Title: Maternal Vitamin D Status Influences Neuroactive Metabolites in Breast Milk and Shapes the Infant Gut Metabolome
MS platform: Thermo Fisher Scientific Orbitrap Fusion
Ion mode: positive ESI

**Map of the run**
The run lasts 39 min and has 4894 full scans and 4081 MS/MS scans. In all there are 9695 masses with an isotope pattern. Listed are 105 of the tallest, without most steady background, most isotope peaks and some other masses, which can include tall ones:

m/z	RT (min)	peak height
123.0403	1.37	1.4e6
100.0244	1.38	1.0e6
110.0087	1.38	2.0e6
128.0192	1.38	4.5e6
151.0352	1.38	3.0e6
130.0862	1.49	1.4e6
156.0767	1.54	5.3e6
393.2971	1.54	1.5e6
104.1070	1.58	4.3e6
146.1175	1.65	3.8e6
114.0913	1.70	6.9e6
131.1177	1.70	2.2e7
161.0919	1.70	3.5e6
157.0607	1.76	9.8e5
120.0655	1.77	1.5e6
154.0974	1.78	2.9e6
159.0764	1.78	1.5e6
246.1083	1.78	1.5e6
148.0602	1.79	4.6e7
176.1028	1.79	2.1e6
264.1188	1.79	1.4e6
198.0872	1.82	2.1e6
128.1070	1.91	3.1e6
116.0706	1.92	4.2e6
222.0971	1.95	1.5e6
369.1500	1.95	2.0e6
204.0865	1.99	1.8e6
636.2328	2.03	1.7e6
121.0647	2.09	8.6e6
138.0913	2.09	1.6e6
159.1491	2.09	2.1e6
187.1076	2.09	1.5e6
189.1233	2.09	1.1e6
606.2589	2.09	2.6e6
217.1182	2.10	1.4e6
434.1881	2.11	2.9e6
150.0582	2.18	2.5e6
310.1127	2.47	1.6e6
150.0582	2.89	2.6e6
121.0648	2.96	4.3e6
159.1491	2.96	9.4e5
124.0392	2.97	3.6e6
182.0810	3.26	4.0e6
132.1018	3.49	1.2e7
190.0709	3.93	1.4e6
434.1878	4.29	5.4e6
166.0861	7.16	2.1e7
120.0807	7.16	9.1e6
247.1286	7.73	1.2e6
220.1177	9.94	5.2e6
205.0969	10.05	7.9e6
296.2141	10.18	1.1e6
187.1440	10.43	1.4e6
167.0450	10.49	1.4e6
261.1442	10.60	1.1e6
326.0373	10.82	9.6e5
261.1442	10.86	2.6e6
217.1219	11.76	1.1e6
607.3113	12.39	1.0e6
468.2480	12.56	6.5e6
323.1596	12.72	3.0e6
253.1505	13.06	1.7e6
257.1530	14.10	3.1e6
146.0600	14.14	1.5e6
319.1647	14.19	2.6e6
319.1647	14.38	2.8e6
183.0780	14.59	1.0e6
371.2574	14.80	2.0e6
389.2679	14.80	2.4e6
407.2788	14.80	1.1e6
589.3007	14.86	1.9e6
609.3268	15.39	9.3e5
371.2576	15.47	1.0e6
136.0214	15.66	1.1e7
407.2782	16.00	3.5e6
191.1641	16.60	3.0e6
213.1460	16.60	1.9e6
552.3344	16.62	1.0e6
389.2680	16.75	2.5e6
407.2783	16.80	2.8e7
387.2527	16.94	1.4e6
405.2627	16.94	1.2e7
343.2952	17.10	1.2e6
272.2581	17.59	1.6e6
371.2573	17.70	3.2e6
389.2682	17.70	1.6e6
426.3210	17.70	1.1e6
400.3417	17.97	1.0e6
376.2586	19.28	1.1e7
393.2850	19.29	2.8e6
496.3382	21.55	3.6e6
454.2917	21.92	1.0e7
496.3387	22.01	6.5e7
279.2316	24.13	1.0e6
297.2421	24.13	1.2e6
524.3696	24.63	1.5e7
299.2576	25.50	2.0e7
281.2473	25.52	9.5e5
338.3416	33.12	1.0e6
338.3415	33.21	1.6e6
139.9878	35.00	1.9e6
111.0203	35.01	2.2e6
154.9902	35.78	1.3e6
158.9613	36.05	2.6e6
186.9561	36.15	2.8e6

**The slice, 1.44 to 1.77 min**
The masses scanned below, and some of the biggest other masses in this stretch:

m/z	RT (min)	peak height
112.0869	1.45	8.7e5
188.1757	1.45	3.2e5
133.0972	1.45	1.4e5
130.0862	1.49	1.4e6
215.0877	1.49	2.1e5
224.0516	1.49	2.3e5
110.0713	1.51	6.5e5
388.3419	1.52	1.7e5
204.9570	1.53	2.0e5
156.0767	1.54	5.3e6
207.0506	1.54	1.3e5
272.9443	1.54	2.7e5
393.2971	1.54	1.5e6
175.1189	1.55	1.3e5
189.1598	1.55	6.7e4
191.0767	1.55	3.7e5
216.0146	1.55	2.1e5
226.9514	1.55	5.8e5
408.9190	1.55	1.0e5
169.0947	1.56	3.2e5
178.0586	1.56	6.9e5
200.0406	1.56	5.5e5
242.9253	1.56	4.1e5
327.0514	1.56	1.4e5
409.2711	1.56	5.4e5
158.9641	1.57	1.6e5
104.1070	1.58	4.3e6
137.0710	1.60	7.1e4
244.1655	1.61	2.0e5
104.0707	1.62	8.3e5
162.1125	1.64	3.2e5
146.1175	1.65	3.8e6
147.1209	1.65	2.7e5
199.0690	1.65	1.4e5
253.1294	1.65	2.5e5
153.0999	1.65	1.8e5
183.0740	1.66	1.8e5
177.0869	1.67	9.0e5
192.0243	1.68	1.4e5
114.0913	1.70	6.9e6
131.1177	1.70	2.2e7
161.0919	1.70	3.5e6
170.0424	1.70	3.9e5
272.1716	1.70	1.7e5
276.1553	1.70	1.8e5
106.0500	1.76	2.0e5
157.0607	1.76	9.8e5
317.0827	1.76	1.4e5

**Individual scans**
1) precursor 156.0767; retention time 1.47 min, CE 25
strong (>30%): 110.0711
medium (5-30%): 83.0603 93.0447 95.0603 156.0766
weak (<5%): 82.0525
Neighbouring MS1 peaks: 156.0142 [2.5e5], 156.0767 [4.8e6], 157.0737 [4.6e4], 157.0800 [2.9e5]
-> [M+H]+ of histidine (C6H9N3O2); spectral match. NC(Cc1cnc[nH]1)C(=O)O. Class: Organic acids and derivatives / Carboxylic acids and derivatives.
Peak formulas, by exact mass:
  156.0766 C6H10N3O2+ precursor
  110.0711 C5H8N3+ histidine immonium
  95.0603 C5H7N2+
  93.0447 C5H5N2+
  83.0603 C4H7N2+

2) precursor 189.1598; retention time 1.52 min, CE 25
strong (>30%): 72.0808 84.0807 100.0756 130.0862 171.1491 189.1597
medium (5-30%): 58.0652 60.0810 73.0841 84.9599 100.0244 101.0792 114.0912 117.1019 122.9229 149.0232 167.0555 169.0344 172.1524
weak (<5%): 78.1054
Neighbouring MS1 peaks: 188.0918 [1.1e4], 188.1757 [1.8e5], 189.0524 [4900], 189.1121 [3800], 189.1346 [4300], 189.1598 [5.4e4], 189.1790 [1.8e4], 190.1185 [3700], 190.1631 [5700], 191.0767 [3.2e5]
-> Composition C9H21N2O2+; not identified further. Estimated probability 1.00.
Peak formulas, by exact mass:
  189.1597 C9H21N2O2+ precursor
  171.1491 C9H19N2O+
  130.0862 C6H12NO2+
  117.1019 C5H13N2O+
  114.0912 C6H12NO+
  100.0756 C5H10NO+
  84.0807 C5H10N+
  72.0808 C4H10N+
  60.0810 C3H10N+
  58.0652 C3H8N+

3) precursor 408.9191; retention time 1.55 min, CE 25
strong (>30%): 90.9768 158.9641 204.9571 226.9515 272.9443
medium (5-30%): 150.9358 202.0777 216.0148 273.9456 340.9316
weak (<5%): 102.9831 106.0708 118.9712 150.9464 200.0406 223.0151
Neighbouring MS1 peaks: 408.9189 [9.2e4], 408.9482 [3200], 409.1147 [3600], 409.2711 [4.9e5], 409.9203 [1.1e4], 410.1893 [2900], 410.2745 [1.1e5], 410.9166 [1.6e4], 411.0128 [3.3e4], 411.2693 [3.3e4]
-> Likely inorganic or metal-containing ion. Estimated probability 0.80. The spectrum may be mixed.

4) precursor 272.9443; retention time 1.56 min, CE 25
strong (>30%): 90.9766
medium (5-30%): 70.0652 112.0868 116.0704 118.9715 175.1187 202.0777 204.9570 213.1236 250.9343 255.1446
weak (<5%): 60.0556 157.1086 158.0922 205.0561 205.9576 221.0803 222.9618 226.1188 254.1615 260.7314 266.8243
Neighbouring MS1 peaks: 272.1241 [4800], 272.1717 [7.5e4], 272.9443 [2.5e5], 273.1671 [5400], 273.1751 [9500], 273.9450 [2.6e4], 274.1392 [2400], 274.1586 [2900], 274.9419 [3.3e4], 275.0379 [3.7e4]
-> Small ions: 70.0652 C4H8N+. Formula: undetermined. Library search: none.

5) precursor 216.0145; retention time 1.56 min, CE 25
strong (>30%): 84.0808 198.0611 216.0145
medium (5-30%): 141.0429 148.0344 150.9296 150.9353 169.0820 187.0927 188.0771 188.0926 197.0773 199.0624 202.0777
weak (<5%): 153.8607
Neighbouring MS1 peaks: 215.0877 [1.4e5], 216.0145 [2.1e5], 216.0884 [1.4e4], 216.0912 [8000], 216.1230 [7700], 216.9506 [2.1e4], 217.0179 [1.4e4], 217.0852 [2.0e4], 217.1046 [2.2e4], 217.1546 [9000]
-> Best ion formula, uncertain: C6H8KN3NaO2+. Another ion of the same compound would help confirm this. Some main peaks are unassigned, so the spectrum may be mixed.

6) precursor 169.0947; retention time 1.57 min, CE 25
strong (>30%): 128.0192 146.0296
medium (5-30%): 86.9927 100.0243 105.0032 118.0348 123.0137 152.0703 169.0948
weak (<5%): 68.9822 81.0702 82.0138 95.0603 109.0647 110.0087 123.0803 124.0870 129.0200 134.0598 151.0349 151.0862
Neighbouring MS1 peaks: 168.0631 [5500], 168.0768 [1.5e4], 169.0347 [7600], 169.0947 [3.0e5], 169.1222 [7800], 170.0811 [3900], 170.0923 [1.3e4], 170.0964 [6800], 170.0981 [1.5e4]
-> Reads as magnesium adduct ion (MgC7H15NO2+). Estimated probability 0.58.

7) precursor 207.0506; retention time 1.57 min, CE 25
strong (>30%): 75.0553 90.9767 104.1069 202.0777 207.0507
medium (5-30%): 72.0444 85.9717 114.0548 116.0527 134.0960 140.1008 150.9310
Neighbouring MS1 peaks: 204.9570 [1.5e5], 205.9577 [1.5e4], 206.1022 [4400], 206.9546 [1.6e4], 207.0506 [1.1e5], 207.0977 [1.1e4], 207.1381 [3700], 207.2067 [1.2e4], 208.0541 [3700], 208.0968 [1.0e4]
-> Small ions: 114.0548 C5H8NO2+, 75.0553 C2H7N2O+, 72.0444 C3H6NO+. Formula: undetermined. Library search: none.

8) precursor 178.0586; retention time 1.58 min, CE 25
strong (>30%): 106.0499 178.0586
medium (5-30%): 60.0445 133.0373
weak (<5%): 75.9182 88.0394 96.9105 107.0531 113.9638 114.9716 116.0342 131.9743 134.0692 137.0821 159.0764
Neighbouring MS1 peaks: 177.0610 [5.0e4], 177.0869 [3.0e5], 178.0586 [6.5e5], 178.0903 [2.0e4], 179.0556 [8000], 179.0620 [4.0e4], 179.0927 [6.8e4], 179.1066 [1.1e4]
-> Appears at about the same time as scan 1, and together they fit one molecule, C6H9N3O2, as [M+H]+ there and [M+Na]+ here. So this ion is probably C6H9N3NaO2+.
Peak formulas, by exact mass:
  178.0586 C6H9N3NaO2+ precursor
  134.0692 C5H9N3Na+
  133.0373 C5H6N2NaO+
  88.0394 C3H6NO2+
  60.0445 C2H6NO+

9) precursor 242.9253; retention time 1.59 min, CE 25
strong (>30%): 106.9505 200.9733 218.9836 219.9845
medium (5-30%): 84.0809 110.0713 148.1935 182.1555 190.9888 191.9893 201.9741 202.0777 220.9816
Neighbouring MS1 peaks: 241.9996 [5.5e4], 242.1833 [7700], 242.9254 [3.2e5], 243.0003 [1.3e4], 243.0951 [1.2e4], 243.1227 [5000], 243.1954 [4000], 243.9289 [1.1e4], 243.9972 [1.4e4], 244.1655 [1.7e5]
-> Likely inorganic or metal-containing ion. Estimated probability 0.80.

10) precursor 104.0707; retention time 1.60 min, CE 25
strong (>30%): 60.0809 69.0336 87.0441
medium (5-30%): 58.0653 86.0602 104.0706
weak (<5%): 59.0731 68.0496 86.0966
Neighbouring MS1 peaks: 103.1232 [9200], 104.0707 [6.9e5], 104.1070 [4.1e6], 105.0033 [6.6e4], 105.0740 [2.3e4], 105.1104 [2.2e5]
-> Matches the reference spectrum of gamma-Aminobutyric acid. Formula C4H9NO2, ion [M+H]+, structure OC(=O)CCCN. Compound class: Organic acids and derivatives > Carboxylic acids and derivatives.
Peak formulas, by exact mass:
  104.0706 C4H10NO2+ precursor
  87.0441 C4H7O2+
  86.0602 C4H8NO+
  69.0336 C4H5O+
  68.0496 C4H6N+
  60.0809 C3H10N+

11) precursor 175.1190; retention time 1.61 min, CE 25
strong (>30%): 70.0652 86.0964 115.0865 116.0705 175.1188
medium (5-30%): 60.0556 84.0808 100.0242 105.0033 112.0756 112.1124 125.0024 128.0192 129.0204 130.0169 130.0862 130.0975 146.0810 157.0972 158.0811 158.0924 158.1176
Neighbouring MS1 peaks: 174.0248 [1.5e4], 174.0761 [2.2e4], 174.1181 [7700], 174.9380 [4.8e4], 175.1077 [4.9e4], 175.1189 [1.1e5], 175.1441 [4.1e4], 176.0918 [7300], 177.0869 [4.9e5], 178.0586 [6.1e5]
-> Likely formula C6H14N4O2 ([M+H]+, ion C6H15N4O2+). Estimated probability 0.92.
Chance of each structure for C6H14N4O2 [M+H]+:
  34% Arginine, NC(N)=NCCCC(N)C(=O)O
  66% other
Peak formulas, by exact mass:
  175.1188 C6H15N4O2+ precursor
  158.0924 C6H12N3O2+
  130.0975 C5H12N3O+
  116.0705 C5H10NO2+
  115.0865 C5H11N2O+
  86.0964 C5H12N+
  84.0808 C5H10N+
  70.0652 C4H8N+

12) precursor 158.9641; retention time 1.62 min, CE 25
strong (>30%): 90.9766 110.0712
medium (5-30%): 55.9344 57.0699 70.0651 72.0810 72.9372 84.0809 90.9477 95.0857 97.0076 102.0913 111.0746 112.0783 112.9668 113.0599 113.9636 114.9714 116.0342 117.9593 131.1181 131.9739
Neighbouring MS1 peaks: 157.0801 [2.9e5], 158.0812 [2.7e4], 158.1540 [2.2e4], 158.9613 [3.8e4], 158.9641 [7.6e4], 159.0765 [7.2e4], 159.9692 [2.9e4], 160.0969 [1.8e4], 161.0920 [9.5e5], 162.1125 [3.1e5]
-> Formula: undetermined. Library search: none. The spectrum may be mixed.

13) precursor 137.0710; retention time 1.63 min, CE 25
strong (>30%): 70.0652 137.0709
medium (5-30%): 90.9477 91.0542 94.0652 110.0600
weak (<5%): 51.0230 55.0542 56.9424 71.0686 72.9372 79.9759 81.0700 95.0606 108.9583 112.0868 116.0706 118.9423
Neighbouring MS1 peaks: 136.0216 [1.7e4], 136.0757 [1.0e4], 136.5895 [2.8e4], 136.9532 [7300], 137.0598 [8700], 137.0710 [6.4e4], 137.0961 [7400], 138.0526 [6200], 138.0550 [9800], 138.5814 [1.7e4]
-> Composition C7H9N2O+; not identified further. Estimated probability 0.96.
Peak formulas, by exact mass:
  137.0709 C7H9N2O+ precursor
  110.0600 C6H8NO+
  95.0606 C5H7N2+
  94.0652 C6H8N+
  81.0700 C6H9+
  70.0652 C4H8N+
  55.0542 C4H7+
  51.0230 C4H3+

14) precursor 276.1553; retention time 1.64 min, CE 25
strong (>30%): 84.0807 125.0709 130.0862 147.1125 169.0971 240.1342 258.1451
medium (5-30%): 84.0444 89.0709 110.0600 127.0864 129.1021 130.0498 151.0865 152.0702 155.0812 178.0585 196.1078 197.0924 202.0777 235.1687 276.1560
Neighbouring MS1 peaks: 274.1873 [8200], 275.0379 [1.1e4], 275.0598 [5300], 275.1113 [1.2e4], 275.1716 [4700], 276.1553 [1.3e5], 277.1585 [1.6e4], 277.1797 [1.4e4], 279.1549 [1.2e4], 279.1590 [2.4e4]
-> Likely formula C11H21N3O5 ([M+H]+, ion C11H22N3O5+). Estimated probability 0.97.
Chance of each structure for C11H21N3O5 [M+H]+:
  10% gamma-Glutamyllysine, NCCCCC(NC(=O)CCC(N)C(=O)O)C(=O)O
  5% 2-Acetamido-4-(D-alanylamino)-2,4,6-trideoxy-mannopyranose, CC(=O)NC1C(O)OC(C)C(NC(=O)C(C)N)C1O
  5% NC(CCCCNC(=O)CCC(N)C(=O)O)C(=O)O
  4% H-Glu-Lys-OH, NCCCCC(NC(=O)C(N)CCC(=O)O)C(=O)O
  76% other
Peak formulas, by exact mass:
  276.1560 C11H22N3O5+ precursor
  258.1451 C11H20N3O4+
  240.1342 C11H18N3O3+
  197.0924 C9H13N2O3+
  196.1078 C9H14N3O2+
  169.0971 C8H13N2O2+
  155.0812 C7H11N2O2+
  152.0702 C8H10NO2+
  151.0865 C8H11N2O+
  147.1125 C6H15N2O2+
  130.0862 C6H12NO2+
  130.0498 C5H8NO3+
  129.1021 C6H13N2O+
  127.0864 C6H11N2O+
  125.0709 C6H9N2O+
  110.0600 C6H8NO+
  89.0709 C3H9N2O+
  84.0807 C5H10N+
  84.0444 C4H6NO+

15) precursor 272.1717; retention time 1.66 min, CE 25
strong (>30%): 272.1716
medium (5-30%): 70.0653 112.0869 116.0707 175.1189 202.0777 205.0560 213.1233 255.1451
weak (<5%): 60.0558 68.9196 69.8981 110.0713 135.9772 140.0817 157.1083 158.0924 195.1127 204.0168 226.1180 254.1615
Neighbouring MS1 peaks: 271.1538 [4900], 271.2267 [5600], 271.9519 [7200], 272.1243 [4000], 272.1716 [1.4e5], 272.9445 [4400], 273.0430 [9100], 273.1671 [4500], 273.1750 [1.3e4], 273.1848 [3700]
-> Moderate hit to Prolylarginine, N=C(N)NCCCC(NC(=O)C1CCCN1)C(=O)O; C11H21N5O3 as [M+H]+. The formula is firmer than the structure. (Organic acids and derivatives > Carboxylic acids and derivatives).
Peak formulas, by exact mass:
  272.1716 C11H22N5O3+ precursor
  255.1451 C11H19N4O3+
  254.1615 C11H20N5O2+
  226.1180 C10H16N3O3+
  213.1233 C10H17N2O3+
  195.1127 C10H15N2O2+
  175.1189 C6H15N4O2+
  158.0924 C6H12N3O2+
  157.1083 C6H13N4O+
  140.0817 C6H10N3O+
  116.0707 C5H10NO2+
  112.0869 C5H10N3+
  110.0713 C5H8N3+
  70.0653 C4H8N+

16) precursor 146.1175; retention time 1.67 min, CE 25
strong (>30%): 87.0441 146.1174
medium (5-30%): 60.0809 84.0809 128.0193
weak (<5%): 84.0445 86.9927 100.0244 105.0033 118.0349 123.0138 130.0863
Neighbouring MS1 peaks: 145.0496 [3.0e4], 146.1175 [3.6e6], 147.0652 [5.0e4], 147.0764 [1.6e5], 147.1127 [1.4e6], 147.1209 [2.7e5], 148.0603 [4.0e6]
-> Composition C7H16NO2+; not identified further. Estimated probability 1.00.
Peak formulas, by exact mass:
  146.1174 C7H16NO2+ precursor
  130.0863 C6H12NO2+
  87.0441 C4H7O2+
  84.0809 C5H10N+
  60.0809 C3H10N+

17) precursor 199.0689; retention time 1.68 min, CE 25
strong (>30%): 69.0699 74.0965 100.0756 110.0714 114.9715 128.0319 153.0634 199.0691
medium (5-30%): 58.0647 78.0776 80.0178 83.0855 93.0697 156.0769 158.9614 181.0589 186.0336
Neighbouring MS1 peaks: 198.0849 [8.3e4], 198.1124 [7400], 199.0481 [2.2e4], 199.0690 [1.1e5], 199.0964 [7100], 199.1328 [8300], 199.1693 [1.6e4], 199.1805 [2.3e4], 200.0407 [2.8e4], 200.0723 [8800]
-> [M+Na]+ of C6H12N2O4; best candidate, uncertain: 2-amino-5-(carboxyamino)pentanoic acid, NC(CCCNC(=O)O)C(=O)O. Estimated probability 0.57. Class: Carboxylic acids and derivatives. Another ion of the same compound would help confirm this.
Peak formulas, by exact mass:
  199.0691 C6H12N2NaO4+ precursor
  181.0589 C6H10N2NaO3+
  153.0634 C5H10N2NaO2+
  128.0319 C3H7NNaO3+
  100.0756 C5H10NO+
  83.0855 C6H11+
  74.0965 C4H12N+
  69.0699 C5H9+
  58.0647 C3H8N+

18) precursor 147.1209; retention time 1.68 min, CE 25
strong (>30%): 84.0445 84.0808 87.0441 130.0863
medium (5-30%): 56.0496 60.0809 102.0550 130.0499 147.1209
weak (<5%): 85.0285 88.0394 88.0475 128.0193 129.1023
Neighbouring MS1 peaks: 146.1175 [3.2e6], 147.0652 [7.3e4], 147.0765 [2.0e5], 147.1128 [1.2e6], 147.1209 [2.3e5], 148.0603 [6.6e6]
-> Composition C7H16NO2+; not identified further. What was isolated is the M+1 isotope of that ion. Estimated probability 0.91. The spectrum may be mixed.

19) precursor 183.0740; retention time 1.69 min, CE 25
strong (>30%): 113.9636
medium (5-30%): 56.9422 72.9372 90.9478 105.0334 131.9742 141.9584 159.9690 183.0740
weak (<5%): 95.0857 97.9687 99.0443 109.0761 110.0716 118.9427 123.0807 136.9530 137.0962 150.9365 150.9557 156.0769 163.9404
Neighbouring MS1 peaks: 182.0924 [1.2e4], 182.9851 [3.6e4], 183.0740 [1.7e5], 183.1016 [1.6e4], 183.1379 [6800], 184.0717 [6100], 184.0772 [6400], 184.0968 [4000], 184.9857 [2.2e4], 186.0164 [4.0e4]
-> Composition C6H12N2NaO3+; not identified further. Another ion of the same compound would help confirm this. Some main peaks are unassigned, so the spectrum may be mixed.

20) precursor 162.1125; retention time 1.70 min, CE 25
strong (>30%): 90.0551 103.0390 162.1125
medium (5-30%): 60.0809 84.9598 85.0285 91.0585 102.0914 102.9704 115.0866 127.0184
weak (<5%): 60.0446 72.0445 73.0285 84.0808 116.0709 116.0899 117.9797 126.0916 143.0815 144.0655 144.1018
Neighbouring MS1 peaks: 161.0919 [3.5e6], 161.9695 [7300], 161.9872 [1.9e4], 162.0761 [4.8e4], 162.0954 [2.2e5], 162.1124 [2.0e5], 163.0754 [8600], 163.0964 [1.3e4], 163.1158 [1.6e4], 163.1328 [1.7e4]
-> Composition C7H16NO3+; not identified further. Estimated probability 0.98.
Peak formulas, by exact mass:
  162.1125 C7H16NO3+ precursor
  144.1018 C7H14NO2+
  116.0709 C5H10NO2+
  103.0390 C4H7O3+
  102.0914 C5H12NO+
  90.0551 C3H8NO2+
  85.0285 C4H5O2+
  84.0808 C5H10N+
  72.0445 C3H6NO+
  60.0809 C3H10N+

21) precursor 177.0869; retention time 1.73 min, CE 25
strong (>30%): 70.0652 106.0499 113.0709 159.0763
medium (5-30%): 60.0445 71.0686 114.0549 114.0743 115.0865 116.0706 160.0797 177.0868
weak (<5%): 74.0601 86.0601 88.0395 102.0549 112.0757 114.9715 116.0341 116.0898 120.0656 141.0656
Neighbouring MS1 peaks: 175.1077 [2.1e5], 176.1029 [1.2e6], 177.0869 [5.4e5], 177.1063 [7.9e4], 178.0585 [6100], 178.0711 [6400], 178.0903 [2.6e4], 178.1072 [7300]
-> Appears at about the same time as scan 17, and the two masses fit one molecule, C6H12N2O4, as [M+Na]+ there and [M+H]+ here. [M+H]+ of C6H12N2O4; best candidate, uncertain: 2-amino-5-(carboxyamino)pentanoic acid, NC(CCCNC(=O)O)C(=O)O. Estimated probability 0.61. Class: Carboxylic acids and derivatives.
Chance of each structure for C6H12N2O4 [M+H]+:
  61% 2-amino-5-(carboxyamino)pentanoic acid, NC(CCCNC(=O)O)C(=O)O
  3% [3-(carboxyamino)-2-methylpropyl]carbamic acid, CC(CNC(=O)O)CNC(=O)O
  36% other
Peak formulas, by exact mass:
  177.0868 C6H13N2O4+ precursor
  159.0763 C6H11N2O3+
  116.0706 C5H10NO2+
  115.0865 C5H11N2O+
  114.0549 C5H8NO2+
  113.0709 C5H9N2O+
  106.0499 C3H8NO3+
  70.0652 C4H8N+
  60.0445 C2H6NO+

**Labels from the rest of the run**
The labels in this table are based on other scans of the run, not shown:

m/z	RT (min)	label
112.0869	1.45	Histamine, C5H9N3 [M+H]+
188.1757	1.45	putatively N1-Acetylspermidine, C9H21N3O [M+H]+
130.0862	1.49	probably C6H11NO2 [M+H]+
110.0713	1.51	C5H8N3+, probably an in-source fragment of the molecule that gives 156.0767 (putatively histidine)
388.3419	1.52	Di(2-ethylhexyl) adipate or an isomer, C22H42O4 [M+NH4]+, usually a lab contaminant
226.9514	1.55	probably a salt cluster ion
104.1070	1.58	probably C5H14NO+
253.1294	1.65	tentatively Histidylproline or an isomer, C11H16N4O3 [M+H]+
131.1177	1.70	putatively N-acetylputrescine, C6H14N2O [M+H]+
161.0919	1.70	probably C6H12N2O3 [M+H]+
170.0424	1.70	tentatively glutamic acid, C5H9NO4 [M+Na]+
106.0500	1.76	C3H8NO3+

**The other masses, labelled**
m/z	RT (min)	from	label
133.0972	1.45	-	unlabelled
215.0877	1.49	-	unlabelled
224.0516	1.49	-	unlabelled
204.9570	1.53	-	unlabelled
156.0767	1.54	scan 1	putatively histidine, C6H9N3O2 [M+H]+
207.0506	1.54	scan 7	unlabelled
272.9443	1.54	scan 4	unlabelled
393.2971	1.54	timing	probably [M+Na]+ of the molecule that gives 388.3419 (Di(2-ethylhexyl) adipate or an isomer), usually a lab contaminant
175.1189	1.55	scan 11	probably C6H14N4O2 [M+H]+
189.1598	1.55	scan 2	C9H21N2O2+
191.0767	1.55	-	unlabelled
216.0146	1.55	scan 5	tentatively C6H8KN3NaO2+ (the spectrum may be mixed)
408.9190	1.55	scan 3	probably an inorganic or metal-containing ion
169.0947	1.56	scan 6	probably a magnesium adduct ion
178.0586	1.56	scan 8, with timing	probably [M+Na]+ of the molecule that gives 156.0767 (putatively histidine)
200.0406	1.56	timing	probably [M+2Na-H]+ of the molecule that gives 156.0767 (putatively histidine)
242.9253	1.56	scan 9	probably an inorganic or metal-containing ion
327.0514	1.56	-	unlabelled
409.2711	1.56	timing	probably [M+K]+ of the molecule that gives 388.3419 (Di(2-ethylhexyl) adipate or an isomer), usually a lab contaminant
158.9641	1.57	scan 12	unlabelled
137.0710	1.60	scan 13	C7H9N2O+
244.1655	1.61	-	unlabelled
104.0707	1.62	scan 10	putatively gamma-Aminobutyric acid, C4H9NO2 [M+H]+
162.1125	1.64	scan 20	C7H16NO3+
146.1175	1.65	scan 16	C7H16NO2+
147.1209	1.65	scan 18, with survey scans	probably an isotope peak of 146.1175
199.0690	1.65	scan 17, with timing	probably [M+Na]+ of the molecule that gives 177.0869 (tentatively 2-amino-5-(carboxyamino)pentanoic acid)
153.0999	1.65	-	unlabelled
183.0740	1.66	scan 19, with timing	probably [M+Na]+ of the molecule that gives 161.0919 (C6H12N2O3)
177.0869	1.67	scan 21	tentatively 2-amino-5-(carboxyamino)pentanoic acid, C6H12N2O4 [M+H]+
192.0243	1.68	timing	probably [M+2Na-H]+ of the molecule that gives 170.0424 (tentatively glutamic acid)
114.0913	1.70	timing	probably [M+H-NH3]+ of the molecule that gives 131.1177 (putatively N-acetylputrescine)
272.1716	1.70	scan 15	tentatively Prolylarginine or an isomer, C11H21N5O3 [M+H]+
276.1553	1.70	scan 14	probably C11H21N3O5 [M+H]+
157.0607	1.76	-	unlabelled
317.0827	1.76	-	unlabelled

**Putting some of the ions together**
- At 1.52 min, 3 masses probably come from one molecule, Di(2-ethylhexyl) adipate or an isomer (C22H42O4), usually a lab contaminant: 388.3419 [M+NH4]+, 393.2971 [M+Na]+ and 409.2711 [M+K]+.
- At 1.54 min, 4 masses probably come from one molecule, putatively histidine (C6H9N3O2): 156.0767 [M+H]+, 178.0586 [M+Na]+, 200.0406 [M+2Na-H]+ and 110.0713 fragment.
- At 1.67 min, 2 masses probably come from one molecule, tentatively 2-amino-5-(carboxyamino)pentanoic acid (C6H12N2O4): 177.0869 [M+H]+ and 199.0690 [M+Na]+.
- At 1.70 min, 2 masses probably come from one molecule, putatively N-acetylputrescine (C6H14N2O): 131.1177 [M+H]+ and 114.0913 [M+H-NH3]+.
- At 1.70 min, 2 masses probably come from one molecule, tentatively glutamic acid (C5H9NO4): 170.0424 [M+Na]+ and 192.0243 [M+2Na-H]+.
- At 1.70 min, 2 masses probably come from one molecule, C6H12N2O3: 161.0919 [M+H]+ and 183.0740 [M+Na]+.